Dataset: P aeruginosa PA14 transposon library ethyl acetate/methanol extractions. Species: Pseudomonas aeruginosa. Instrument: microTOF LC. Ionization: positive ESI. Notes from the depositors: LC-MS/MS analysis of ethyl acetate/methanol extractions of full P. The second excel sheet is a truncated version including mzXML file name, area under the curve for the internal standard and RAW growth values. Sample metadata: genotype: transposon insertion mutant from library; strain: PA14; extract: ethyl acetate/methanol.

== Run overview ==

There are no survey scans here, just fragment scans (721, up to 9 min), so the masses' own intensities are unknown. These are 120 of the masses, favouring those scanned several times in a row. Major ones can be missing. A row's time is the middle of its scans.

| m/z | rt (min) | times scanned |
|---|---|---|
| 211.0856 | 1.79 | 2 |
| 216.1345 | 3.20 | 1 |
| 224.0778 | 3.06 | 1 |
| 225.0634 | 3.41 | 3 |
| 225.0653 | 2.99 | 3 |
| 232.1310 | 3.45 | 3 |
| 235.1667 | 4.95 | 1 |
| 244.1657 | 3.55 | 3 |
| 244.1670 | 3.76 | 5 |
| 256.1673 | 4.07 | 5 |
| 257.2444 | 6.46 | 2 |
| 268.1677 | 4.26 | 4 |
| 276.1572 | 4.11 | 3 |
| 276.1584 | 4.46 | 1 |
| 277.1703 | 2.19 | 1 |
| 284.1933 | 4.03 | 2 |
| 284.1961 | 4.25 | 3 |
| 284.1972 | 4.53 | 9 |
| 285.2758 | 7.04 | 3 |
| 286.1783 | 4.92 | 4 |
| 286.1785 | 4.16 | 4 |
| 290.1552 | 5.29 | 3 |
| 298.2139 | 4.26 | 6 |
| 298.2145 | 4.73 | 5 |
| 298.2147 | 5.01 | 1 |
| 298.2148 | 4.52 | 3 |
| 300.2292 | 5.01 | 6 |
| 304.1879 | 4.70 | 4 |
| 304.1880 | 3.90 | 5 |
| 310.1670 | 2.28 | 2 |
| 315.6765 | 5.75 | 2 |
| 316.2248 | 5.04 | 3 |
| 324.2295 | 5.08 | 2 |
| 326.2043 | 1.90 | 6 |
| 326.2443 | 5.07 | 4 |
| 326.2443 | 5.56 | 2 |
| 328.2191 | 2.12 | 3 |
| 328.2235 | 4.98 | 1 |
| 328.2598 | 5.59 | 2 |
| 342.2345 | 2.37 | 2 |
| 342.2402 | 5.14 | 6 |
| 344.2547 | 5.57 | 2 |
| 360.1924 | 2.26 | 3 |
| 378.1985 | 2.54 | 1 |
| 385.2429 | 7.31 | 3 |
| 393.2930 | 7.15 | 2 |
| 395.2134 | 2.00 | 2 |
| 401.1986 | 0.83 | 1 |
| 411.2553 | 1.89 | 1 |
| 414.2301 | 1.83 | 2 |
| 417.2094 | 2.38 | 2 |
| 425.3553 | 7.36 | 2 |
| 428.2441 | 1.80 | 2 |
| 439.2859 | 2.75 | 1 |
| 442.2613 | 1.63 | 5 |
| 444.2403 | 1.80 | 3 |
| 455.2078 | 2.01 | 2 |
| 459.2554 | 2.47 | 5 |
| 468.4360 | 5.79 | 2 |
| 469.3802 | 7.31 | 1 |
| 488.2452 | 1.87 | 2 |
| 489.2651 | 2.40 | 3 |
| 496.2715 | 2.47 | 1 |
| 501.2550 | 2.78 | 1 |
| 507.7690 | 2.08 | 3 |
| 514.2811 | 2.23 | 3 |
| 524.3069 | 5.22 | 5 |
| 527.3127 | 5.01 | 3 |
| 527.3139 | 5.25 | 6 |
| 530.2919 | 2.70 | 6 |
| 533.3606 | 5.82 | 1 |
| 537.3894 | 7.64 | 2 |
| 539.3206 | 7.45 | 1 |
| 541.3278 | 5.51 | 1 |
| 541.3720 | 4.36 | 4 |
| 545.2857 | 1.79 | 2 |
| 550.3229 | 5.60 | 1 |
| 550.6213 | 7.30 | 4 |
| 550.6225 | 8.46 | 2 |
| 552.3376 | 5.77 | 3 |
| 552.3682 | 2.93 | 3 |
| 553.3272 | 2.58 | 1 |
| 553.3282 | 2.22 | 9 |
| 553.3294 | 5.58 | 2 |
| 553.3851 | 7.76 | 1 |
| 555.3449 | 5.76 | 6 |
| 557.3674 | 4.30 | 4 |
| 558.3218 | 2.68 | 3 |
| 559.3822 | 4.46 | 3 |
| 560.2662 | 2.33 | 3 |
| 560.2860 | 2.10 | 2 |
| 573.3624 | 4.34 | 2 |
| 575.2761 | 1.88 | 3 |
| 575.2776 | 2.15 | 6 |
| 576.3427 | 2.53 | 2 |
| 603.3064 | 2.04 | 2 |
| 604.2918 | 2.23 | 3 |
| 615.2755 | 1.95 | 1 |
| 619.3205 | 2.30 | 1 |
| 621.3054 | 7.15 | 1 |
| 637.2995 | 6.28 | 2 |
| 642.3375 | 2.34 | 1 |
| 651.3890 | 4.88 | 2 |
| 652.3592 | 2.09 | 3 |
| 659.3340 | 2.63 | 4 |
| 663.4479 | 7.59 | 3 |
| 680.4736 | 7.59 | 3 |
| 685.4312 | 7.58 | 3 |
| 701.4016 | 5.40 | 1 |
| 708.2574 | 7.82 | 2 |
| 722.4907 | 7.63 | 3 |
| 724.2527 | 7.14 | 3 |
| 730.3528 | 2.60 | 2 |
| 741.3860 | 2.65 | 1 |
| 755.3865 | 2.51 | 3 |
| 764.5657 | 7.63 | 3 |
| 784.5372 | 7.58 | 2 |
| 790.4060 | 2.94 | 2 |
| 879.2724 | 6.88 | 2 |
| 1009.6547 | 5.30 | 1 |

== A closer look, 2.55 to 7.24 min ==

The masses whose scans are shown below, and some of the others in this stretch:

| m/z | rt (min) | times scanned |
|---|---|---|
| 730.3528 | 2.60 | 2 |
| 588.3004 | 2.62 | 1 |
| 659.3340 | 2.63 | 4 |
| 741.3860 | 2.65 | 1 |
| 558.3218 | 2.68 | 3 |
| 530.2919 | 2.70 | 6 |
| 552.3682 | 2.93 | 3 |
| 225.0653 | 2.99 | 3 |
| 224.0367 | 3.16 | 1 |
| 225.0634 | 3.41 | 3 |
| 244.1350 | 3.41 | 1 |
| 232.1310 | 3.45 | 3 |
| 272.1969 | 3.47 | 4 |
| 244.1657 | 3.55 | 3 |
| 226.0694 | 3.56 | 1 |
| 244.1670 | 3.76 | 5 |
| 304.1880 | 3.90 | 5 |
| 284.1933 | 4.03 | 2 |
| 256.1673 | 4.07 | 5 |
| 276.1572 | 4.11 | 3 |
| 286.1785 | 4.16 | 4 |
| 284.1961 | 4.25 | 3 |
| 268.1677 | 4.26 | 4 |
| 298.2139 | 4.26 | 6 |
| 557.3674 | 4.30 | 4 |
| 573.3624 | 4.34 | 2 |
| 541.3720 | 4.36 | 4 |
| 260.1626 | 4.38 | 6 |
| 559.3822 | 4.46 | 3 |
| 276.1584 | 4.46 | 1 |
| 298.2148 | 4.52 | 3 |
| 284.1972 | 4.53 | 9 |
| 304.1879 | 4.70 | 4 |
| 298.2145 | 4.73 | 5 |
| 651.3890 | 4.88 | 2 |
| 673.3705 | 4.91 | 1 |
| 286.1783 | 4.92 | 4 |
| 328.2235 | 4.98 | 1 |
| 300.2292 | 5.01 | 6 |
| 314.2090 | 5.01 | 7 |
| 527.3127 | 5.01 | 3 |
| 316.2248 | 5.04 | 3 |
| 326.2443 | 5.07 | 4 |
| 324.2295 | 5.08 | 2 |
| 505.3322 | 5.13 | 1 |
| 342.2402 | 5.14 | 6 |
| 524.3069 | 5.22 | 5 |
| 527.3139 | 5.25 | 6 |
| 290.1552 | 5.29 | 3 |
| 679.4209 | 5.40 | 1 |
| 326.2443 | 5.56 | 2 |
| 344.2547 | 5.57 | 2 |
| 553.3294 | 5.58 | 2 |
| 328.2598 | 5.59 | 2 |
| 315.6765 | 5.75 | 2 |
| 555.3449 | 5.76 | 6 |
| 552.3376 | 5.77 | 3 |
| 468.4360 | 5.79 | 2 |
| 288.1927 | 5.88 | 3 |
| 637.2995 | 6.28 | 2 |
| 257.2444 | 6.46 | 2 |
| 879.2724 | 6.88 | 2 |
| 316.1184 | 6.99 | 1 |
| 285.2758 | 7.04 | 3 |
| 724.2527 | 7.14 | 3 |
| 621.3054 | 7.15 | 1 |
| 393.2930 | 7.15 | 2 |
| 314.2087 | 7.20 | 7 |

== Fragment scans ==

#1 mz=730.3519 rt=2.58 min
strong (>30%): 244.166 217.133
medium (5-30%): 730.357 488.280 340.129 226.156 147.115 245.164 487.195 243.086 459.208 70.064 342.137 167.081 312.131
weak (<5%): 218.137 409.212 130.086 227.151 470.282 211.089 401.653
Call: C35H52N7O8S+; most likely C35H51N7O8S as [M+H]+. No structure assigned. Class: Carboxylic acids and derivatives.
Peak assignments: m/z 70.064 C4H8N+ | m/z 130.086 C6H12NO2+ | m/z 147.115 C11H15+ | m/z 167.081 C8H11N2O2+ | m/z 211.089 C10H15N2OS+ | m/z 217.133 C13H17N2O+ | m/z 226.156 C11H20N3O2+ | m/z 227.151 C10H19N4O2+ | m/z 244.166 C11H22N3O3+ | m/z 730.357 C35H52N7O8S+ (precursor)

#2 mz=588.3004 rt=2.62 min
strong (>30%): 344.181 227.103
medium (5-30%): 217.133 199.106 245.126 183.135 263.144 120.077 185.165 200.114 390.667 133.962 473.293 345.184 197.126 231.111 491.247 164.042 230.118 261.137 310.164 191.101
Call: C29H42N5O8+; most likely C29H41N5O8 as [M+H]+. No structure assigned. This scan alone may not settle the call.
Peak assignments: m/z 120.077 C3H10N3O2+ | m/z 185.165 C10H21N2O+ | m/z 200.114 C7H14N5O2+ | m/z 217.133 C13H17N2O+ | m/z 227.103 C10H15N2O4+ | m/z 230.118 C14H16NO2+ | m/z 263.144 C19H19O+ | m/z 491.247 C24H35N4O7+ (loss of C5H7NO)

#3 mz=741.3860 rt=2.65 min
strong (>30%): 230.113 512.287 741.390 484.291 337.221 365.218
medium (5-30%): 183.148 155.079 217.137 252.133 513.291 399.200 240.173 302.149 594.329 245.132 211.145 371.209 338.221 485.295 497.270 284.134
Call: [M+H]+ of C36H52N8O9; a weak lead is CCC(C)C(NC(=O)C1CCCN1C(=O)CNC(=O)C1CCCN1C(=O)C(N)Cc1ccccc1)C(=O)N1CCCC1C(=O)NC(CC(N)=O)C(=O)O or something close to it.
Peak assignments: m/z 211.145 C11H19N2O2+ | m/z 252.133 C12H18N3O3+ | m/z 741.390 C36H53N8O9+ (precursor)

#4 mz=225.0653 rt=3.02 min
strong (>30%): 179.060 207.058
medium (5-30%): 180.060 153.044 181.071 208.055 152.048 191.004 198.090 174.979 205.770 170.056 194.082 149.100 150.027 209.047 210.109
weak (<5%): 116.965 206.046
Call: Likely phenazine-1-carboxylic acid, O=C(O)c1cccc2nc3ccccc3nc12 (C13H8N2O2, [M+H]+). Class: Diazanaphthalenes. This scan alone may not settle the call.
Structure candidates for C13H8N2O2 [M+H]+, most likely first: phenazine-1-carboxylic acid, O=C(O)c1cccc2nc3ccccc3nc12 85% | none of these 15%
Peak assignments: m/z 152.048 C11H6N+ (loss of C2H3NO2) | m/z 179.060 C12H7N2+ (loss of CH2O2) | m/z 207.058 C13H7N2O+ (loss of H2O)

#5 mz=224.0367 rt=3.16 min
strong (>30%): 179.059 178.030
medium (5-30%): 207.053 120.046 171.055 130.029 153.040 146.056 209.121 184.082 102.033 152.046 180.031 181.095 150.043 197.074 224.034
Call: Tentatively Dihydroaeruginoic acid, O=C(O)C1CSC(c2ccccc2O)=N1 (C10H9NO3S, [M+H]+). This scan alone may not settle the call.
Structure candidates for C10H9NO3S [M+H]+, most likely first: Dihydroaeruginoic acid, O=C(O)C1CSC(c2ccccc2O)=N1 63% | none of these 37%
Peak assignments: m/z 102.033 C7H4N+ | m/z 178.030 C9H8NOS+ (loss of CH2O2)

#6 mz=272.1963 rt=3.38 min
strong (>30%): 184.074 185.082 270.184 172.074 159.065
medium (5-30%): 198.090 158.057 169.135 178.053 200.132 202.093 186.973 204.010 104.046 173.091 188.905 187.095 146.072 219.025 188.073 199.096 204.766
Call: Likely magnesium adduct ion: MgC13H27N3Na+. This scan alone may not settle the call.

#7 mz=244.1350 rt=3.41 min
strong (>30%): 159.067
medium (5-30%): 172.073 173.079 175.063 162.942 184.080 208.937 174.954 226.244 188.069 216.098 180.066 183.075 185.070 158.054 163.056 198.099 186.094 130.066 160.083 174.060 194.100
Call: Best ion formula, uncertain: C15H18NO2+.
Structure candidates for C15H17NO2 [M+H]+, most likely first: 2-(5-oxohexyl)-1H-quinolin-4-one, CC(=O)CCCCc1cc(=O)c2ccccc2[nH]1 14% | none of these 86%
Peak assignments: m/z 130.066 C9H8N+ | m/z 163.056 C13H7+ | m/z 188.069 C11H10NO2+ (loss of C4H8)

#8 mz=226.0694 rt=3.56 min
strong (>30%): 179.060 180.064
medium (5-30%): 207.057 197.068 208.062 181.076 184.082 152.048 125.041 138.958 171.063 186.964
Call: Likely calcium adduct ion: CaC6H18O6+.

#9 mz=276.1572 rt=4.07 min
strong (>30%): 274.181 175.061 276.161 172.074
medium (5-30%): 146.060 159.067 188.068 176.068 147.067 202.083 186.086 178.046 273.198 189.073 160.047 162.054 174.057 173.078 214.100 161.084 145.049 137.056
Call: C16H22NO3+; most likely C16H21NO3 as [M+H]+. No structure assigned.
Peak assignments: m/z 146.060 C9H8NO+ | m/z 162.054 C9H8NO2+ | m/z 172.074 C11H10NO+ | m/z 174.057 C10H8NO2+ | m/z 176.068 C10H10NO2+ | m/z 276.161 C16H22NO3+ (precursor)

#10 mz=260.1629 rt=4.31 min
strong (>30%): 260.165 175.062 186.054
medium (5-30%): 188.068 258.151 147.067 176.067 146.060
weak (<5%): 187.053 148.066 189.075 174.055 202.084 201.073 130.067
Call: C16H22NO2+; most likely C16H21NO2 as [M+H]+. No structure assigned.
Structure candidates for C16H21NO2 [M+H]+, most likely first: 2-heptyl-3-hydroxy-4(1H)-Quinolone, CCCCCCCc1nc2ccccc2c(O)c1O 39% | none of these 61%
Peak assignments: m/z 146.060 C9H8NO+ | m/z 174.055 C10H8NO2+ (loss of C6H14) | m/z 202.084 C12H12NO2+ (loss of C4H10) | m/z 260.165 C16H22NO2+ (precursor)

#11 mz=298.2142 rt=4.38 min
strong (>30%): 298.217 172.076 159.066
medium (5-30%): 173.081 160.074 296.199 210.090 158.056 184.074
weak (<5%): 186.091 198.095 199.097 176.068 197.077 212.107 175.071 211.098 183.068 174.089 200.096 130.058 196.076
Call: [M+H]+ of C20H27NO; a weak lead is CCCCCCCCC=CCc1cc(=O)c2ccccc2[nH]1 or something close to it. Class: Quinolines and derivatives.
Peak assignments: m/z 160.074 C10H10NO+ | m/z 172.076 C11H10NO+ | m/z 186.091 C12H12NO+ | m/z 212.107 C14H14NO+ (loss of C6H14) | m/z 298.217 C20H28NO+ (precursor)

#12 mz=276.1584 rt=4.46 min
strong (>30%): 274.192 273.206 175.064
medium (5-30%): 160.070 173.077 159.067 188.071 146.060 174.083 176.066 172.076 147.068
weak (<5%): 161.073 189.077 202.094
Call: Best ion formula, uncertain: C16H22NO3+. Some main peaks are unassigned, so the spectrum may be mixed.

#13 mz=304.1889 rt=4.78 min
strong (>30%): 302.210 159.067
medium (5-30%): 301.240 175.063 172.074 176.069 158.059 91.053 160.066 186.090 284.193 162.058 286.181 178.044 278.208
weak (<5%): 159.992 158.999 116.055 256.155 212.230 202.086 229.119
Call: Composition C18H26NO3+; not identified further. Some main peaks are unassigned, so the spectrum may be mixed.

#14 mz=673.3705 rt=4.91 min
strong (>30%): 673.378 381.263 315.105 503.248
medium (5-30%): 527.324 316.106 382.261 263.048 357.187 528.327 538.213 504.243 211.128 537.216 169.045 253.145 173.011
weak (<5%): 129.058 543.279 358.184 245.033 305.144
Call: [M+Na]+ of C32H58O13; a weak lead is Rha-Rha-C10-C10, CCCCCCCC(CC(=O)O)OC(=O)CC(CCCCCCC)OC1OC(C)C(O)C(O)C1OC1OC(C)C(O)C(O)C1O or something close to it. Class: Fatty Acyls.
Peak assignments: m/z 169.045 C6H10NaO4+ | m/z 211.128 C10H20NaO3+ | m/z 253.145 C14H21O4+ | m/z 543.279 C25H44NaO11+ | m/z 673.378 C32H58NaO13+ (precursor)

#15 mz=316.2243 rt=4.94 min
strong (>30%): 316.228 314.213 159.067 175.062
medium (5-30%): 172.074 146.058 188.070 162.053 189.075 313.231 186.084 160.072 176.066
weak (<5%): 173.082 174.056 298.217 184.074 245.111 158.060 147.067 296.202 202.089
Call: C20H30NO2+; most likely C20H29NO2 as [M+H]+. No structure assigned. Class: Quinolines and derivatives.
Structure candidates for C20H29NO2 [M+H]+, most likely first: 1-hydroxy-2-undecylquinolin-4-one, CCCCCCCCCCCc1cc(=O)c2ccccc2n1O 50% | 3-hydroxy-2-undecyl-1H-quinolin-4-one, CCCCCCCCCCCc1[nH]c2ccccc2c(=O)c1O 7% | 2-decyl-1-hydroxy-3-methylquinolin-4-one, CCCCCCCCCCc1c(C)c(=O)c2ccccc2n1O 4% | none of these 39%
Peak assignments: m/z 158.060 C10H8NO+ | m/z 162.053 C9H8NO2+ | m/z 172.074 C11H10NO+ | m/z 174.056 C10H8NO2+ | m/z 188.070 C11H10NO2+ | m/z 298.217 C20H28NO+ (loss of H2O) | m/z 316.228 C20H30NO2+ (precursor)

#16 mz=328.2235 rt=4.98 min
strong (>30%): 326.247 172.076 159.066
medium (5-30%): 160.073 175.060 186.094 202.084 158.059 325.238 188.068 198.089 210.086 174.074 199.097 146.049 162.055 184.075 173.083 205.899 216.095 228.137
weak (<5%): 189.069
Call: C21H30NO2+; most likely C21H29NO2 as [M+H]+. No structure assigned.

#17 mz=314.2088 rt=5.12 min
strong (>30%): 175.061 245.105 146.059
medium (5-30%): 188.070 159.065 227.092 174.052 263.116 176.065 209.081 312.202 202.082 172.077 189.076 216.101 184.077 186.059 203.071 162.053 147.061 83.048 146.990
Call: Likely magnesium adduct ion: MgC16H33NOCl+.

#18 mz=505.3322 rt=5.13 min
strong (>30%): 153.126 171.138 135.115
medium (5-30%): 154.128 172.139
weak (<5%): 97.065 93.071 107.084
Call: Likely Rha-C10-C10, CCCCCCCC(CC(=O)O)OC(=O)CC(CCCCCCC)OC1OC(C)C(O)C(O)C1O or a close isomer (C26H48O9, [M+H]+). Class: Fatty Acyls.
Peak assignments: m/z 153.126 C10H17O+ | m/z 171.138 C10H19O2+

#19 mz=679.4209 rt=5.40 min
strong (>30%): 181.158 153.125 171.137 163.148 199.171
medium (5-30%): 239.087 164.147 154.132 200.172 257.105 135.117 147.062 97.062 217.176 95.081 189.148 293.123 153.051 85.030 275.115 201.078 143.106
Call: [M+H]+ of C34H62O13; a weak lead is CCCCCCCCCC(CC(=O)OC(CCCCCCC)CC(=O)O)OC1OC(C)C(O)C(O)C1OC1OC(C)C(O)C(O)C1O or something close to it. Class: Fatty Acyls.
Structure candidates for C34H62O13 [M+H]+, most likely first: CCCCCCCCCC(CC(=O)OC(CCCCCCC)CC(=O)O)OC1OC(C)C(O)C(O)C1OC1OC(C)C(O)C(O)C1O 18% | CCCCCCCCCC(CC(=O)O)OC(=O)CC(CCCCCCC)OC1OC(C)C(O)C(O)C1OC1OC(C)C(O)C(O)C1O 14% | none of these 68%
Peak assignments: m/z 85.030 C4H5O2+ | m/z 135.117 C10H15+ | m/z 143.106 C8H15O2+ | m/z 163.148 C12H19+ | m/z 171.137 C10H19O2+ | m/z 181.158 C12H21O+ | m/z 189.148 C10H21O3+ | m/z 199.171 C12H23O2+ | m/z 201.078 C9H13O5+ | m/z 239.087 C19H11+ | m/z 257.105 C12H17O6+ | m/z 275.115 C12H19O7+ | m/z 293.123 C12H21O8+

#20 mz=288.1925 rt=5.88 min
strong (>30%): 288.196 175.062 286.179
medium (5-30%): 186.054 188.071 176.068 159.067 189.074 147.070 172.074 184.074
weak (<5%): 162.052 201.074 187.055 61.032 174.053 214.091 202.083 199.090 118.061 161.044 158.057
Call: Best ion formula, uncertain: C18H26NO2+.

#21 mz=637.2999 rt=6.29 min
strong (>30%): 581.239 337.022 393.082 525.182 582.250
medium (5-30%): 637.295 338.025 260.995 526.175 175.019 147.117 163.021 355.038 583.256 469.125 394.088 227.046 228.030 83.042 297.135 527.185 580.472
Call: Best ion formula, uncertain: C33H51O8P2+.
Structure candidates for C33H50O8P2 [M+H]+, most likely first: CC(C)(C)c1ccc(OP2(=O)OCC3(CO2)COP(=O)(Oc2ccc(C(C)(C)C)cc2C(C)(C)C)OC3)c(C(C)(C)C)c1 47% | none of these 53%
Peak assignments: m/z 147.117 C11H15+ | m/z 227.046 C10H12O4P+ | m/z 393.082 C15H23O8P2+ | m/z 525.182 C25H35O8P2+ | m/z 581.239 C29H43O8P2+ (loss of C4H8)

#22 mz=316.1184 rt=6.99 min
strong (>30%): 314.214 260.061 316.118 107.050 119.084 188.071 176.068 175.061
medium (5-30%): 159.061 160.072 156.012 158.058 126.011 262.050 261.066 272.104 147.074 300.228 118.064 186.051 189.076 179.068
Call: Best ion formula, uncertain: C17H19ClN3O+. Some main peaks are unassigned, so the spectrum may be mixed.

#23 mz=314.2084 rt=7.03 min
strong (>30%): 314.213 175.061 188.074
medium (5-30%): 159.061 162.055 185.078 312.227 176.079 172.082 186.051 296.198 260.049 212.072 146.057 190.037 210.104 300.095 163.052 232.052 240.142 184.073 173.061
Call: Best ion formula, uncertain: C20H28NO2+.

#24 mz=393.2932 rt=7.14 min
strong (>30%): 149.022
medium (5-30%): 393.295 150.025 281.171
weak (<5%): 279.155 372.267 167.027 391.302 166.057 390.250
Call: C22H42NaO4+; most likely C22H42O4 as [M+Na]+. No structure assigned.
Structure candidates for C22H42O4 [M+Na]+, most likely first: Dioctyl adipate, CCCCCCCCOC(=O)CCCCC(=O)OCCCCCCCC 22% | none of these 78%
Peak assignments: m/z 279.155 C14H24NaO4+ | m/z 281.171 C14H26NaO4+ | m/z 393.295 C22H42NaO4+ (precursor)

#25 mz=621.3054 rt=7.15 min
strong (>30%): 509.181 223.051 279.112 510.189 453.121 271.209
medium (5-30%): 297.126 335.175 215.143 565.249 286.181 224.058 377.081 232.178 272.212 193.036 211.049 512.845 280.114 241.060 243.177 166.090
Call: [M+H]+ of C33H50O7P2; a weak lead is CC(C)(C)c1ccc(OP2OCC3(CO2)COP(=O)(Oc2ccc(C(C)(C)C)cc2C(C)(C)C)OC3)c(C(C)(C)C)c1 or something close to it.
Structure candidates for C33H50O7P2 [M+H]+, most likely first: CC(C)(C)c1ccc(OP2OCC3(CO2)COP(=O)(Oc2ccc(C(C)(C)C)cc2C(C)(C)C)OC3)c(C(C)(C)C)c1 13% | none of these 87%
Peak assignments: m/z 211.049 C10H12O3P+ | m/z 215.143 C15H19O+ | m/z 241.060 C11H14O4P+ | m/z 453.121 C21H27O7P2+ | m/z 509.181 C25H35O7P2+ | m/z 565.249 C29H43O7P2+ (loss of C4H8)

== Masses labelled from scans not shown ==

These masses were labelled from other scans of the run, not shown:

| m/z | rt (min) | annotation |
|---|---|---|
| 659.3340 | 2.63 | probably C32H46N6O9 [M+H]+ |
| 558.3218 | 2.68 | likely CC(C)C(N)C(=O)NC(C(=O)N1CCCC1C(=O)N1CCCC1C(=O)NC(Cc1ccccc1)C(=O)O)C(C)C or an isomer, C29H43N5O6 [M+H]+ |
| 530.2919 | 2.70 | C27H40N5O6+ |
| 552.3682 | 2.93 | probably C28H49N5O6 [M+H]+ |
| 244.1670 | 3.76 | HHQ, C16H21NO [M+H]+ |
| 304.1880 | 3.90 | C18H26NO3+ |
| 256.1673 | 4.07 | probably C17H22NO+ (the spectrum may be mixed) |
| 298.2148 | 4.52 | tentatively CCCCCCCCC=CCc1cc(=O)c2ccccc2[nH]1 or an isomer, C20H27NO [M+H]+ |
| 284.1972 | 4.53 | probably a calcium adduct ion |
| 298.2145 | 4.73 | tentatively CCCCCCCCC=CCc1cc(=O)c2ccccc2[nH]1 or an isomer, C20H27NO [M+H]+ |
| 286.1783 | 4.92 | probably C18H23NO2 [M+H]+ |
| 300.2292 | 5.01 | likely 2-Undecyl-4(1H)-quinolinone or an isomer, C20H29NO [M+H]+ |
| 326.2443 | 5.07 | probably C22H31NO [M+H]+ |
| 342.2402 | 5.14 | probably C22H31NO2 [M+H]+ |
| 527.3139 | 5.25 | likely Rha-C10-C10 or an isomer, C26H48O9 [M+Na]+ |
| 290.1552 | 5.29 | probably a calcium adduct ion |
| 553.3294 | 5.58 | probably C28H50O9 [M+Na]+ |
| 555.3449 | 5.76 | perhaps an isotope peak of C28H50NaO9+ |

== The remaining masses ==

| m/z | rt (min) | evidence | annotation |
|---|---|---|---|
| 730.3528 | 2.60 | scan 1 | probably C35H51N7O8S [M+H]+ |
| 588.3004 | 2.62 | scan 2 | probably C29H41N5O8 [M+H]+ |
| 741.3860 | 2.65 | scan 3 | tentatively CCC(C)C(NC(=O)C1CCCN1C(=O)CNC(=O)C1CCCN1C(=O)C(N)Cc1ccccc1)C(=O)N1CCCC1C(=O)NC(CC(N)=O)C(=O)O or an isomer, C36H52N8O9 [M+H]+ |
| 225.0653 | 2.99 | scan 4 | likely phenazine-1-carboxylic acid, C13H8N2O2 [M+H]+ |
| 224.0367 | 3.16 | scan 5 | tentatively Dihydroaeruginoic acid, C10H9NO3S [M+H]+ |
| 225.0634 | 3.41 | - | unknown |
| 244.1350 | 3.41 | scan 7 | tentatively C15H18NO2+ |
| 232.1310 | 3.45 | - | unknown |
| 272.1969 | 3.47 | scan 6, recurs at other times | probably a magnesium adduct ion (perhaps background, or a peak's tail) |
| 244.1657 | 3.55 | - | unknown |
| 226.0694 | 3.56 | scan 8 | probably a calcium adduct ion |
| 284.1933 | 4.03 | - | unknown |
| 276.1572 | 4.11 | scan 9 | probably C16H21NO3 [M+H]+ |
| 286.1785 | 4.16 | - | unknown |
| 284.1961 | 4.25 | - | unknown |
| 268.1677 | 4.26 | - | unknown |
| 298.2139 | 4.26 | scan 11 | tentatively CCCCCCCCC=CCc1cc(=O)c2ccccc2[nH]1 or an isomer, C20H27NO [M+H]+ |
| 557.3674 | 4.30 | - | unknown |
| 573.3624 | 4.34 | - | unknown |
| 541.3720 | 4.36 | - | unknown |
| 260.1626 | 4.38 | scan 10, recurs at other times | probably C16H21NO2 [M+H]+ (perhaps background, or a peak's tail) |
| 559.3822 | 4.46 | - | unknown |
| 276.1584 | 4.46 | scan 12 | tentatively C16H22NO3+ (the spectrum may be mixed) |
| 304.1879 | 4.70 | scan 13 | probably C18H26NO3+ (the spectrum may be mixed) |
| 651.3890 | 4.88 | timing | probably [M+H]+ of the molecule that gives 673.3705 (tentatively Rha-Rha-C10-C10 or an isomer) |
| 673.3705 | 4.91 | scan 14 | tentatively Rha-Rha-C10-C10 or an isomer, C32H58O13 [M+Na]+ |
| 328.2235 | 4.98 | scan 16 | probably C21H29NO2 [M+H]+ |
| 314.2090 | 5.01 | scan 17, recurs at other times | probably a magnesium adduct ion (perhaps background, or a peak's tail) |
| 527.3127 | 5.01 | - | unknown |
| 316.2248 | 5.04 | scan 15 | probably C20H29NO2 [M+H]+ |
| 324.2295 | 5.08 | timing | probably [M+H-H2O]+ of the molecule that gives 342.2402 (C22H31NO2) |
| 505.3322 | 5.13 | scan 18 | likely Rha-C10-C10 or an isomer, C26H48O9 [M+H]+ |
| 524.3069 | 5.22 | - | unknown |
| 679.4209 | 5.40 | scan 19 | tentatively CCCCCCCCCC(CC(=O)OC(CCCCCCC)CC(=O)O)OC1OC(C)C(O)C(O)C1OC1OC(C)C(O)C(O)C1O or an isomer, C34H62O13 [M+H]+ |
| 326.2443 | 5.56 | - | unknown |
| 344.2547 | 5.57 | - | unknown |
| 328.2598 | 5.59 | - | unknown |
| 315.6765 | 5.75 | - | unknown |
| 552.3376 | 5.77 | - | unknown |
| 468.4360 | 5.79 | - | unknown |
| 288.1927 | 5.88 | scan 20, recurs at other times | tentatively C18H26NO2+ (perhaps background, or a peak's tail) |
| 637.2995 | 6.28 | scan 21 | tentatively C33H51O8P2+ |
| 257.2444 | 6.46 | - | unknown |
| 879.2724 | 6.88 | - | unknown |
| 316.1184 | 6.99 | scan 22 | tentatively C17H19ClN3O+ (the spectrum may be mixed) |
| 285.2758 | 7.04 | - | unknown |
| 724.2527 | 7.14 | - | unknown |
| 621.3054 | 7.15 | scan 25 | tentatively CC(C)(C)c1ccc(OP2OCC3(CO2)COP(=O)(Oc2ccc(C(C)(C)C)cc2C(C)(C)C)OC3)c(C(C)(C)C)c1 or an isomer, C33H50O7P2 [M+H]+, usually a lab contaminant |
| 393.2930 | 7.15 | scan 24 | probably C22H42O4 [M+Na]+ |
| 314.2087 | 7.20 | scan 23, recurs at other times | tentatively C20H28NO2+ (perhaps background, or a peak's tail) |

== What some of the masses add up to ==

- At 4.91 min, 2 masses probably come from one molecule, tentatively Rha-Rha-C10-C10 or an isomer (C32H58O13): 673.3705 [M+Na]+ and 651.3890 [M+H]+.
- At 5.14 min, 2 masses probably come from one molecule, C22H31NO2: 342.2402 [M+H]+ and 324.2295 [M+H-H2O]+.